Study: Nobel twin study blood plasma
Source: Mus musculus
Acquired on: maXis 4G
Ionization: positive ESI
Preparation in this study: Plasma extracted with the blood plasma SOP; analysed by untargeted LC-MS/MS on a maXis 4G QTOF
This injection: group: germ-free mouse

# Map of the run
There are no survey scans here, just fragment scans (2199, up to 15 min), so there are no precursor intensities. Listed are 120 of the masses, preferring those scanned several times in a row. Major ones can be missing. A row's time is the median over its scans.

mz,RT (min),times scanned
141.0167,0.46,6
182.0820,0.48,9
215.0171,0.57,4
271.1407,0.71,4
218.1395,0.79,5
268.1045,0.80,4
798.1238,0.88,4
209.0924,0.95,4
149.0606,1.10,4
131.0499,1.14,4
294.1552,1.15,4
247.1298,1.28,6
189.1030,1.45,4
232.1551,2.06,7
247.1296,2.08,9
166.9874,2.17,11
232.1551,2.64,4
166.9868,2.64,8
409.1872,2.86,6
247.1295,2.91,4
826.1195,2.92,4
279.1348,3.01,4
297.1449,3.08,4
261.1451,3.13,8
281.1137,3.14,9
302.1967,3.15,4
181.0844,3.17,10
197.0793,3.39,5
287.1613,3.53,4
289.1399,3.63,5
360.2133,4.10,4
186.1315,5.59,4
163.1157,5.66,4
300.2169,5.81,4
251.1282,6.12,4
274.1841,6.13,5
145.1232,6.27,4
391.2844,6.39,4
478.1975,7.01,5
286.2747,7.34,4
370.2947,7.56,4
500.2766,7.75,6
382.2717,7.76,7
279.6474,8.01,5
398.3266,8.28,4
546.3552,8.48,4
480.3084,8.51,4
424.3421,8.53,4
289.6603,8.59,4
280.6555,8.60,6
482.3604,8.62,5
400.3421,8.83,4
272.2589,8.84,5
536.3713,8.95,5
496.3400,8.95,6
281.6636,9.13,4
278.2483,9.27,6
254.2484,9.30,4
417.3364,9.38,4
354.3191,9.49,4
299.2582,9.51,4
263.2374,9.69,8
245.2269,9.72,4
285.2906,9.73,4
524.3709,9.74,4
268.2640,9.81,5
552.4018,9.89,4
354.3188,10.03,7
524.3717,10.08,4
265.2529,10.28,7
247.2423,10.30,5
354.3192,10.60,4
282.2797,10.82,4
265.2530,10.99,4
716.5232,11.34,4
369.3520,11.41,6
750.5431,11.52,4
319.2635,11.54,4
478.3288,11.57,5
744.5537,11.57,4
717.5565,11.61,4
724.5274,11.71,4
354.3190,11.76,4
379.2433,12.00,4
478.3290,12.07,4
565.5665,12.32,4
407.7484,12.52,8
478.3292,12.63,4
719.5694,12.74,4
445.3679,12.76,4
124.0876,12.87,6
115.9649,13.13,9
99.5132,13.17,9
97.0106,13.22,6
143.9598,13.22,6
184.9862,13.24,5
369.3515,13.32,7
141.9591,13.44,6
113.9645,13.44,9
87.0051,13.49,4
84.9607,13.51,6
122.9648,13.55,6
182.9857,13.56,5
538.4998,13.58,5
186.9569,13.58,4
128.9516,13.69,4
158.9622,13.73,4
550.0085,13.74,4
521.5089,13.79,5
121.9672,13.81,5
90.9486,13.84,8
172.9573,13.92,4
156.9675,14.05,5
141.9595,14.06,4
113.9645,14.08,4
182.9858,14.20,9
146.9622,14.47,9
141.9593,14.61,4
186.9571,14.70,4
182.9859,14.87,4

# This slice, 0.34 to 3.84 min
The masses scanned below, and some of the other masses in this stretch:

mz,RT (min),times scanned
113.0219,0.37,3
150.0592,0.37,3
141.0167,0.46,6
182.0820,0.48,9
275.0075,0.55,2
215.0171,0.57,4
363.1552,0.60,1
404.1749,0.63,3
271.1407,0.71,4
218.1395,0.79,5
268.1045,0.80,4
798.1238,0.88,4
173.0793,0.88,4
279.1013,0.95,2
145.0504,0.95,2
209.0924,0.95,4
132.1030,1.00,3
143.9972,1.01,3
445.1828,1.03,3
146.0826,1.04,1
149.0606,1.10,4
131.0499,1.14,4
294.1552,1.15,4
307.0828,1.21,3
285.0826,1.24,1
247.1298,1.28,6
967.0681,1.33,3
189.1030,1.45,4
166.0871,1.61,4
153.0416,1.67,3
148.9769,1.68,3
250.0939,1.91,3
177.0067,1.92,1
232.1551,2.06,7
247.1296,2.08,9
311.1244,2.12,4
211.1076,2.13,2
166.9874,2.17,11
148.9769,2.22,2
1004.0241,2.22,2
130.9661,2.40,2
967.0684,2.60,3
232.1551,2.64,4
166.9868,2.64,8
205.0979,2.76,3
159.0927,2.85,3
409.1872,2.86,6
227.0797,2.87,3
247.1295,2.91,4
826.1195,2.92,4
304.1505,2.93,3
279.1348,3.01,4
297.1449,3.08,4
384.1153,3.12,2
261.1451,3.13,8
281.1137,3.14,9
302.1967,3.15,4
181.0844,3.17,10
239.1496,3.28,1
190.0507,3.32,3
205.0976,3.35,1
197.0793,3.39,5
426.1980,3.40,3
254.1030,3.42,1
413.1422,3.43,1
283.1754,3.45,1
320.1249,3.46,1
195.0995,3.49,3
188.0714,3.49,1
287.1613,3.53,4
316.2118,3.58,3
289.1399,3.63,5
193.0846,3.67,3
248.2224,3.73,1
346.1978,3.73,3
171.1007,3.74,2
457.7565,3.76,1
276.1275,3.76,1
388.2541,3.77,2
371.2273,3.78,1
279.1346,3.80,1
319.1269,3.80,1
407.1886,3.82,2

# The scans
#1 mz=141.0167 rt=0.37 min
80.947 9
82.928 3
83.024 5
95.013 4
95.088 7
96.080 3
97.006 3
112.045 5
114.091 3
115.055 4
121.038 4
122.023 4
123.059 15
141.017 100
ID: Precursor loses CH2O2 to 95.013. Fragments with one fitting formula: 95.013 C5H3O2+, 83.024 C3H3N2O+.

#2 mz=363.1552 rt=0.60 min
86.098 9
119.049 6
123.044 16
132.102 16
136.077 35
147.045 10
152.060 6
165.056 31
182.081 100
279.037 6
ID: Ion formula C18H23N2O6+; adduct and structure open. (p = 0.94). Likely class: Carboxylic acids and derivatives. Another ion of the same compound would help confirm this.
Peak formulas, by exact mass: 165.056: C9H9O3+ | 147.045: C9H7O2+ | 136.077: C8H10NO+ | 132.102: C6H14NO2+ | 123.044: C7H7O2+

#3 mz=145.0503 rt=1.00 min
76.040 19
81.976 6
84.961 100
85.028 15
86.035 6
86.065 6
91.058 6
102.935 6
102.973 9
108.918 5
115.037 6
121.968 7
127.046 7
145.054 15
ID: Best ion formula, uncertain: C6H9O4+. A better scan would help confirm this. Much of the strong signal is not assigned to this ion.

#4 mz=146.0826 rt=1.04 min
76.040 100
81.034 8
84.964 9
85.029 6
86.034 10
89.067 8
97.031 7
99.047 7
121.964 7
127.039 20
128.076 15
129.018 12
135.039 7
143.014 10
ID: Fragments with one fitting formula: 85.029 C4H5O2+, 76.040 C2H6NO2+.

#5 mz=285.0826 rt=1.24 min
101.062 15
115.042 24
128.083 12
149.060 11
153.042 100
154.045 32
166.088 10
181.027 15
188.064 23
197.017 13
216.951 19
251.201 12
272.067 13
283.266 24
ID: Best ion formula, uncertain: C10H13N4O6+.

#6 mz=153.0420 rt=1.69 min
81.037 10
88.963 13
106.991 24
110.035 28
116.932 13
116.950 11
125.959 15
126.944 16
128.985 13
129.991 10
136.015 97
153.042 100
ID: Precursor loses NH3 to 136.015. Fragments with one fitting formula: 110.035 C4H4N3O+.

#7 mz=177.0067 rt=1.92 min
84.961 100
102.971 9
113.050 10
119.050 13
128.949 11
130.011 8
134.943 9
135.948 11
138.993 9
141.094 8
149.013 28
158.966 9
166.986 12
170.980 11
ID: Reads as inorganic or metal-containing ion. (p = 0.65)

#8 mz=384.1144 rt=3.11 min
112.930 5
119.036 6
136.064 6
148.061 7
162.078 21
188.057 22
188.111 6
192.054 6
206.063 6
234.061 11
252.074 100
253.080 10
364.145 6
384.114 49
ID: Tentative: S-N6-succinyladenosine (C14H17N5O8, [M+H]+), O=C(O)CC(Nc1ncnc2c1ncn2C1OC(CO)C(O)C1O)C(=O)O, or a close isomer.
Peak formulas, by exact mass: 384.114: precursor | 252.074: C9H10N5O4+ | 234.061: C6H10N4O6+• | 188.057: C7H10NO5+ | 148.061: C5H10NO4+

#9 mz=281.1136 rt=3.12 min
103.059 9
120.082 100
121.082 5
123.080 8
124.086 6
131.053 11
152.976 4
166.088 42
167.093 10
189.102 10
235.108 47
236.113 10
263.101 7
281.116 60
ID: Likely formula C13H16N2O5 ([M+H]+, ion C13H17N2O5+). (p = 0.93). Likely class: Carboxylic acids and derivatives.
Peak formulas, by exact mass: 281.116: precursor | 166.088: C9H12NO2+ | 123.080: C8H11O+ | 120.082: C8H10N+
Candidates for C13H16N2O5 [M+H]+, with the chance of each: beta-aspartyl-phenylalanine, NC(CC(=O)NC(Cc1ccccc1)C(=O)O)C(=O)O, p=11% | Asp-Phe, NC(CC(=O)O)C(=O)NC(Cc1ccccc1)C(=O)O, p=4% | none of these, p=85%

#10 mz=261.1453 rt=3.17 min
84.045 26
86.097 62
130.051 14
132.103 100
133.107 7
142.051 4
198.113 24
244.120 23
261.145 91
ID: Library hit: gamma-Glutamylleucine; C11H20N2O5; [M+H]+; CC(C)CC(N=C(O)CCC(N)C(=O)O)C(=O)O. Stereochemistry is not determined.
Peak formulas, by exact mass: 261.145: precursor | 244.120: C11H18NO5+ (NH3 lost) | 198.113: C10H16NO3+ (CH5NO2 lost) | 142.051: C6H8NO3+ | 132.103: C6H14NO2+ | 130.051: C5H8NO3+ | 86.097: C5H12N+ | 84.045: C4H6NO+

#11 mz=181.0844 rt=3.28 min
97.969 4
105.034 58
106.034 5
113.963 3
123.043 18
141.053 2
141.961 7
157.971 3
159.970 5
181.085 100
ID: Reads as inorganic or metal-containing ion. A better scan would help confirm this. (p = 0.76)

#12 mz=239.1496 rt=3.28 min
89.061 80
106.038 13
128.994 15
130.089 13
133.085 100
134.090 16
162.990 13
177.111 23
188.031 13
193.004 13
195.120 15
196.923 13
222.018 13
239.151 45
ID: Best ion formula, uncertain: C10H23O6+.

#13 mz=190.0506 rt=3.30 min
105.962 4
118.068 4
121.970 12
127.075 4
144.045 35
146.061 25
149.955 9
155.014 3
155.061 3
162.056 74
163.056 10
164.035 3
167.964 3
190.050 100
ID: Best ion formula, uncertain: C10H8NO3+. (p = 0.71).
Peak formulas, by exact mass: 190.050: precursor | 164.035: C8H6NO3+ (C2H2 lost) | 162.056: C9H8NO2+ (CO lost) | 146.061: C9H8NO+ (CO2 lost) | 144.045: C9H6NO+ (CH2O2 lost)
Candidates for C10H7NO3 [M+H]+, with the chance of each: Kynurenic acid, O=C(O)c1cc(=O)c2ccccc2[nH]1, p=38% | none of these, p=62%

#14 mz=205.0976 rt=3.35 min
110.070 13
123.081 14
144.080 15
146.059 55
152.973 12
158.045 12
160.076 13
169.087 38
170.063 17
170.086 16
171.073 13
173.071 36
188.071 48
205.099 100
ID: Likely formula C11H12N2O2 ([M+H]+, ion C11H13N2O2+).

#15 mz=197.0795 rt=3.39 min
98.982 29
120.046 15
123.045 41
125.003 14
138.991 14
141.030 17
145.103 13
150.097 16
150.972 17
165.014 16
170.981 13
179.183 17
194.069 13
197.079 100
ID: Fragments with one fitting formula: 141.030 C5H5N2O3+, 123.045 C7H7O2+.

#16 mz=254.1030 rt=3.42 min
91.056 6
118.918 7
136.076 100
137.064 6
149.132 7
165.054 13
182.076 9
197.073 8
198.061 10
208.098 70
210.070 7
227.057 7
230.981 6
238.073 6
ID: Likely N-Lactoyl-tyrosine (N-Lac-Tyr), CC(O)C(=O)NC(Cc1ccc(O)cc1)C(=O)O or a close isomer (C12H15NO5, [M+H]+). (p = 0.74).
Peak formulas, by exact mass: 238.073: C11H12NO5+ (CH4 lost) | 208.098: C11H14NO3+ (CH2O2 lost) | 136.076: C8H10NO+
Candidates for C12H15NO5 [M+H]+, with the chance of each: N-Lactoyl-tyrosine (N-Lac-Tyr), CC(O)C(=O)NC(Cc1ccc(O)cc1)C(=O)O, p=45% | 3-hydroxypropionyl tyrosine, O=C(CCO)NC(Cc1ccc(O)cc1)C(=O)O, p=10% | COCC(=O)NC(Cc1ccc(O)cc1)C(=O)O, p=6% | none of these, p=39%

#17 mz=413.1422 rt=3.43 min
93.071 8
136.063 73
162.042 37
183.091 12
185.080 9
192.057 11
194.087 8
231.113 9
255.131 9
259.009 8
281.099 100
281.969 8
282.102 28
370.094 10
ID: [M+H]+ of C15H20N6O8, probably N6-Threonylcarbamoyladenosine, CC(O)C(NC(=O)Nc1ncnc2c1ncn2C1OC(CO)C(O)C1O)C(=O)O. (p = 0.79).
Peak formulas, by exact mass: 281.099: C9H17N2O8+ | 183.091: C9H13NO3+• | 162.042: C6H4N5O+ | 136.063: C5H6N5+ protonated adenine
Candidates for C15H20N6O8 [M+H]+, with the chance of each: N6-Threonylcarbamoyladenosine, CC(O)C(NC(=O)Nc1ncnc2c1ncn2C1OC(CO)C(O)C1O)C(=O)O, p=79% | CC(O)C(NC(=O)Nc1ncnc2c1ncn2C1(CO)OCC(O)C1O)C(=O)O, p=4% | CC(O)C(NC(=O)Nc1ncnc2c1ncn2C1(O)COC(CO)C1O)C(=O)O, p=4% | none of these, p=13%

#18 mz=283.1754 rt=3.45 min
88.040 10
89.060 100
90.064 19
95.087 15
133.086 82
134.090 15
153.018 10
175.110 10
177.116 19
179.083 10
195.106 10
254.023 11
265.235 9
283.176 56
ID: Tentatively Hexaethylene glycol, OCCOCCOCCOCCOCCOCCO (C12H26O7, [M+H]+).

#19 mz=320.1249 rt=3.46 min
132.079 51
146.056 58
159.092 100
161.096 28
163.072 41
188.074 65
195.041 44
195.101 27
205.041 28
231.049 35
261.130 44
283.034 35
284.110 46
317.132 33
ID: Best ion formula, uncertain: C15H18N3O5+.

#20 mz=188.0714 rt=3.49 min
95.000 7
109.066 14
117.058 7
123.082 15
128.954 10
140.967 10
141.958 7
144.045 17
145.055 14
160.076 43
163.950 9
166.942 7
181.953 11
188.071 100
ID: Best ion formula, uncertain: C11H10NO2+.

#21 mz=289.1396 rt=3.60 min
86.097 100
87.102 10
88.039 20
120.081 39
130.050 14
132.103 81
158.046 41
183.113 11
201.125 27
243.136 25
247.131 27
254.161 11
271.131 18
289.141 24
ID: Likely formula C12H20N2O6 ([M+H]+, ion C12H21N2O6+). (p = 0.94). Likely class: Carboxylic acids and derivatives.
Peak formulas, by exact mass: 289.141: precursor | 271.131: C12H19N2O5+ (H2O lost) | 247.131: C10H19N2O5+ (C2H2O lost) | 243.136: C11H19N2O4+ (CH2O2 lost) | 201.125: C9H17N2O3+ (C3H4O3 lost) | 183.113: C9H15N2O2+ | 158.046: C6H8NO4+ | 132.103: C6H14NO2+ | 130.050: C5H8NO3+ | 120.081: C8H10N+ | 88.039: C3H6NO2+ | 86.097: C5H12N+

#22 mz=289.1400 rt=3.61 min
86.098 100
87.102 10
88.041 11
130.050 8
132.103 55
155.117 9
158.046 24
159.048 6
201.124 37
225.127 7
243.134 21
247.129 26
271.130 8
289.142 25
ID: Likely formula C12H20N2O6 ([M+H]+, ion C12H21N2O6+). (p = 0.96).
Peak formulas, by exact mass: 289.142: precursor | 271.130: C12H19N2O5+ (H2O lost) | 247.129: C10H19N2O5+ (C2H2O lost) | 201.124: C9H17N2O3+ (C3H4O3 lost) | 158.046: C6H8NO4+ | 132.103: C6H14NO2+ | 130.050: C5H8NO3+ | 88.041: C3H6NO2+ | 86.098: C5H12N+

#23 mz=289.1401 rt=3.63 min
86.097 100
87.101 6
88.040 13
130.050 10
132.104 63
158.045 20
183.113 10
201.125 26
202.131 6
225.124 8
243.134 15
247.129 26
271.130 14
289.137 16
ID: Likely formula C12H20N2O6 ([M+H]+, ion C12H21N2O6+). (p = 0.96).
Peak formulas, by exact mass: 271.130: C12H19N2O5+ (H2O lost) | 247.129: C10H19N2O5+ (C2H2O lost) | 225.124: C11H17N2O3+ (CH2O2 + H2O lost) | 201.125: C9H17N2O3+ (C3H4O3 lost) | 183.113: C9H15N2O2+ | 158.045: C6H8NO4+ | 130.050: C5H8NO3+ | 88.040: C3H6NO2+ | 86.097: C5H12N+

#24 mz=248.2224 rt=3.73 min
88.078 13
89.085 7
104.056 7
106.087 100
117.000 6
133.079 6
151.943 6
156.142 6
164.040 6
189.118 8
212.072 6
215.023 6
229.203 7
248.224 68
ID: Best ion formula, uncertain: C13H30NO3+. (p = 0.55).
Peak formulas, by exact mass: 248.224: precursor | 106.087: C4H12NO2+

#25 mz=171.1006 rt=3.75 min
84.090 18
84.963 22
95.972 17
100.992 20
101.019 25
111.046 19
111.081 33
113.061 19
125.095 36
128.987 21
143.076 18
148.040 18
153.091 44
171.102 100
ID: Best ion formula, uncertain: C9H15O3+. A better scan would help confirm this.

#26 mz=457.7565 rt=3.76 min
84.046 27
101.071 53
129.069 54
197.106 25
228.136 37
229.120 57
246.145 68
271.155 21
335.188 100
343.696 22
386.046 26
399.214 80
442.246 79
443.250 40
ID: Fragments with one fitting formula: 101.071 C4H9N2O+.

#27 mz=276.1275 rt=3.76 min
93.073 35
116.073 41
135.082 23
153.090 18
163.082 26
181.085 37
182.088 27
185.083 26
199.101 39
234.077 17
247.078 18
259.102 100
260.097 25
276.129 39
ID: Precursor loses NH3 to 259.102.

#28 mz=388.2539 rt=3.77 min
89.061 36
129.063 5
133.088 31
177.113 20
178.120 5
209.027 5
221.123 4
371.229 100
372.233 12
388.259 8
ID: [M+NH4]+ of C16H34O9, probably Octaethylene glycol, OCCOCCOCCOCCOCCOCCOCCOCCO. A better scan would help confirm this. (p = 0.79).
Peak formulas, by exact mass: 388.259: precursor | 371.229: C16H35O9+ (NH3 lost) | 177.113: C8H17O4+ (piece *CCOCCOCCOCCO)
Candidates for C16H34O9 [M+NH4]+, with the chance of each: Octaethylene glycol, OCCOCCOCCOCCOCCOCCOCCOCCO, p=79% | none of these, p=21%

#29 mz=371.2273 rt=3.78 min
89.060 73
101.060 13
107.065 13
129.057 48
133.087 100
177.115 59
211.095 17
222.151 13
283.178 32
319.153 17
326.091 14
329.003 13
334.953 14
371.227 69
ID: Comes out with scan 28, and the two masses fit one molecule, C16H34O9, as [M+NH4]+ there and [M+H]+ here. Without that clue: Fragments with one fitting formula: 133.087 C6H13O3+, 89.060 C4H9O2+. Commonly read as 133.087 (polyethylene glycol unit), 89.060 (polyethylene glycol unit), though other structures fit.

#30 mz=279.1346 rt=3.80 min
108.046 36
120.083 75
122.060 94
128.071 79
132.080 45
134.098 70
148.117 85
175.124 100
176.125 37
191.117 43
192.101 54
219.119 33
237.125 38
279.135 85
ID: Best ion formula, uncertain: C14H19N2O4+.

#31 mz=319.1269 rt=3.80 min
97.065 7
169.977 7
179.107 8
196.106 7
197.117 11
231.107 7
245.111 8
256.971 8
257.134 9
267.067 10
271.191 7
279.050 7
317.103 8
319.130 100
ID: Best ion formula, uncertain: C16H19N2O5+. A better scan would help confirm this.

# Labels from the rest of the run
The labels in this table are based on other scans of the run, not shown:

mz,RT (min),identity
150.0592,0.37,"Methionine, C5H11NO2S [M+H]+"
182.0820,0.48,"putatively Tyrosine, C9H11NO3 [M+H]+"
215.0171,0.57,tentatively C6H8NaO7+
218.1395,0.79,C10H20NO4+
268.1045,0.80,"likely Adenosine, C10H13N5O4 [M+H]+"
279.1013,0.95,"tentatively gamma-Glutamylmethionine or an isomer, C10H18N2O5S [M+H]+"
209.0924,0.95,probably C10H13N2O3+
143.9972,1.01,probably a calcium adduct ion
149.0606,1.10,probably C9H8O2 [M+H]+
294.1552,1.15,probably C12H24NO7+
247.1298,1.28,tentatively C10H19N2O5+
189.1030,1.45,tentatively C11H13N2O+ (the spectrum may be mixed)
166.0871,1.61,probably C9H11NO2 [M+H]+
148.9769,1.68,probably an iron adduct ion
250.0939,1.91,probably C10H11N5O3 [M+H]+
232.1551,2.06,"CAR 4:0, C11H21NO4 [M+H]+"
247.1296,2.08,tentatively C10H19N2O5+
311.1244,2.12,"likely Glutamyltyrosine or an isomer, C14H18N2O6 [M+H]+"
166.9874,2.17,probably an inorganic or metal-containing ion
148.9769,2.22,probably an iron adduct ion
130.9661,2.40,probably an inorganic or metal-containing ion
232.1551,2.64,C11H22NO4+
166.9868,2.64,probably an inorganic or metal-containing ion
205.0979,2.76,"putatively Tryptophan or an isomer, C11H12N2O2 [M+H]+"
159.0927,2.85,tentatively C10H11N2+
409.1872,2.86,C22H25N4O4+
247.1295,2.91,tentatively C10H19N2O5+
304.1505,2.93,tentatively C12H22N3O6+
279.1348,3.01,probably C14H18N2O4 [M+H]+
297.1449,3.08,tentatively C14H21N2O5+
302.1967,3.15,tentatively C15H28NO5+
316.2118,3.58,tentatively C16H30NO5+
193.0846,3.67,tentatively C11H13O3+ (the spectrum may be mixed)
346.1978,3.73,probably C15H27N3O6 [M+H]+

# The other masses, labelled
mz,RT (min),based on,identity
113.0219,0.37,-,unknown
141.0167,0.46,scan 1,unknown
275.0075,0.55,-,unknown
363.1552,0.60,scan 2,probably C18H23N2O6+
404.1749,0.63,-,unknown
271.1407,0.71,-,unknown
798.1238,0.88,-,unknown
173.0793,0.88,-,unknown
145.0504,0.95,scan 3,tentatively C6H9O4+ (the spectrum may be mixed)
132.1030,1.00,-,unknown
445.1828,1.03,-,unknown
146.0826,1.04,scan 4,unknown
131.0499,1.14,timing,probably [M+H-H2O]+ of the molecule that gives 149.0606 (C9H8O2)
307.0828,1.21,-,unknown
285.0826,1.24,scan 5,tentatively C10H13N4O6+
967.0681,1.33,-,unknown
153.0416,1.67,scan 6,unknown
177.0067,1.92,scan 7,probably an inorganic or metal-containing ion
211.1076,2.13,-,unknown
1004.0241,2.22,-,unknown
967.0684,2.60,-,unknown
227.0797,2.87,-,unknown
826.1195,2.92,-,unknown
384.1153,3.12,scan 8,"tentatively S-N6-succinyladenosine or an isomer, C14H17N5O8 [M+H]+"
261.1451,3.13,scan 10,"putatively gamma-Glutamylleucine or an isomer, C11H20N2O5 [M+H]+"
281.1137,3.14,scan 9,probably C13H16N2O5 [M+H]+
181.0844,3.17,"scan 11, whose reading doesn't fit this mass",unknown
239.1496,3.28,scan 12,"tentatively C10H23O6+, in a PEG-type series, so probably a contaminant"
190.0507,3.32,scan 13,tentatively C10H8NO3+
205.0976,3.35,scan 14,probably C11H12N2O2 [M+H]+
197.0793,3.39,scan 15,unknown
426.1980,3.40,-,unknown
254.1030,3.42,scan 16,"likely N-Lactoyl-tyrosine (N-Lac-Tyr) or an isomer, C12H15NO5 [M+H]+"
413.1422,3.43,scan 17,"likely N6-Threonylcarbamoyladenosine, C15H20N6O8 [M+H]+"
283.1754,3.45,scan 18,"tentatively Hexaethylene glycol, C12H26O7 [M+H]+, usually a lab contaminant"
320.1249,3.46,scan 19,tentatively C15H18N3O5+
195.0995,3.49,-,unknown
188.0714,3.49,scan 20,tentatively C11H10NO2+
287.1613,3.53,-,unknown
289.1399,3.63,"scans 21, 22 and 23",probably C12H20N2O6 [M+H]+
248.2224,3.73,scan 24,tentatively C13H30NO3+
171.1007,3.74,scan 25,tentatively C9H15O3+
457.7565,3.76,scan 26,unknown
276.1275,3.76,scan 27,unknown
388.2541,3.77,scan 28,"likely Octaethylene glycol, C16H34O9 [M+NH4]+, usually a lab contaminant"
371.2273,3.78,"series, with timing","probably [M+H]+ of the molecule that gives 388.2541 (likely Octaethylene glycol), usually a lab contaminant"
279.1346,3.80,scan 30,tentatively C14H19N2O4+
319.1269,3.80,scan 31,tentatively C16H19N2O5+
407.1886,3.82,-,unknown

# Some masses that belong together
- At 1.10 min, 2 masses probably come from one molecule, C9H8O2: 149.0606 [M+H]+ and 131.0499 [M+H-H2O]+.
- At 3.77 min, 2 masses probably come from one molecule, likely Octaethylene glycol (C16H34O9), usually a lab contaminant: 388.2541 [M+NH4]+ and 371.2273 [M+H]+.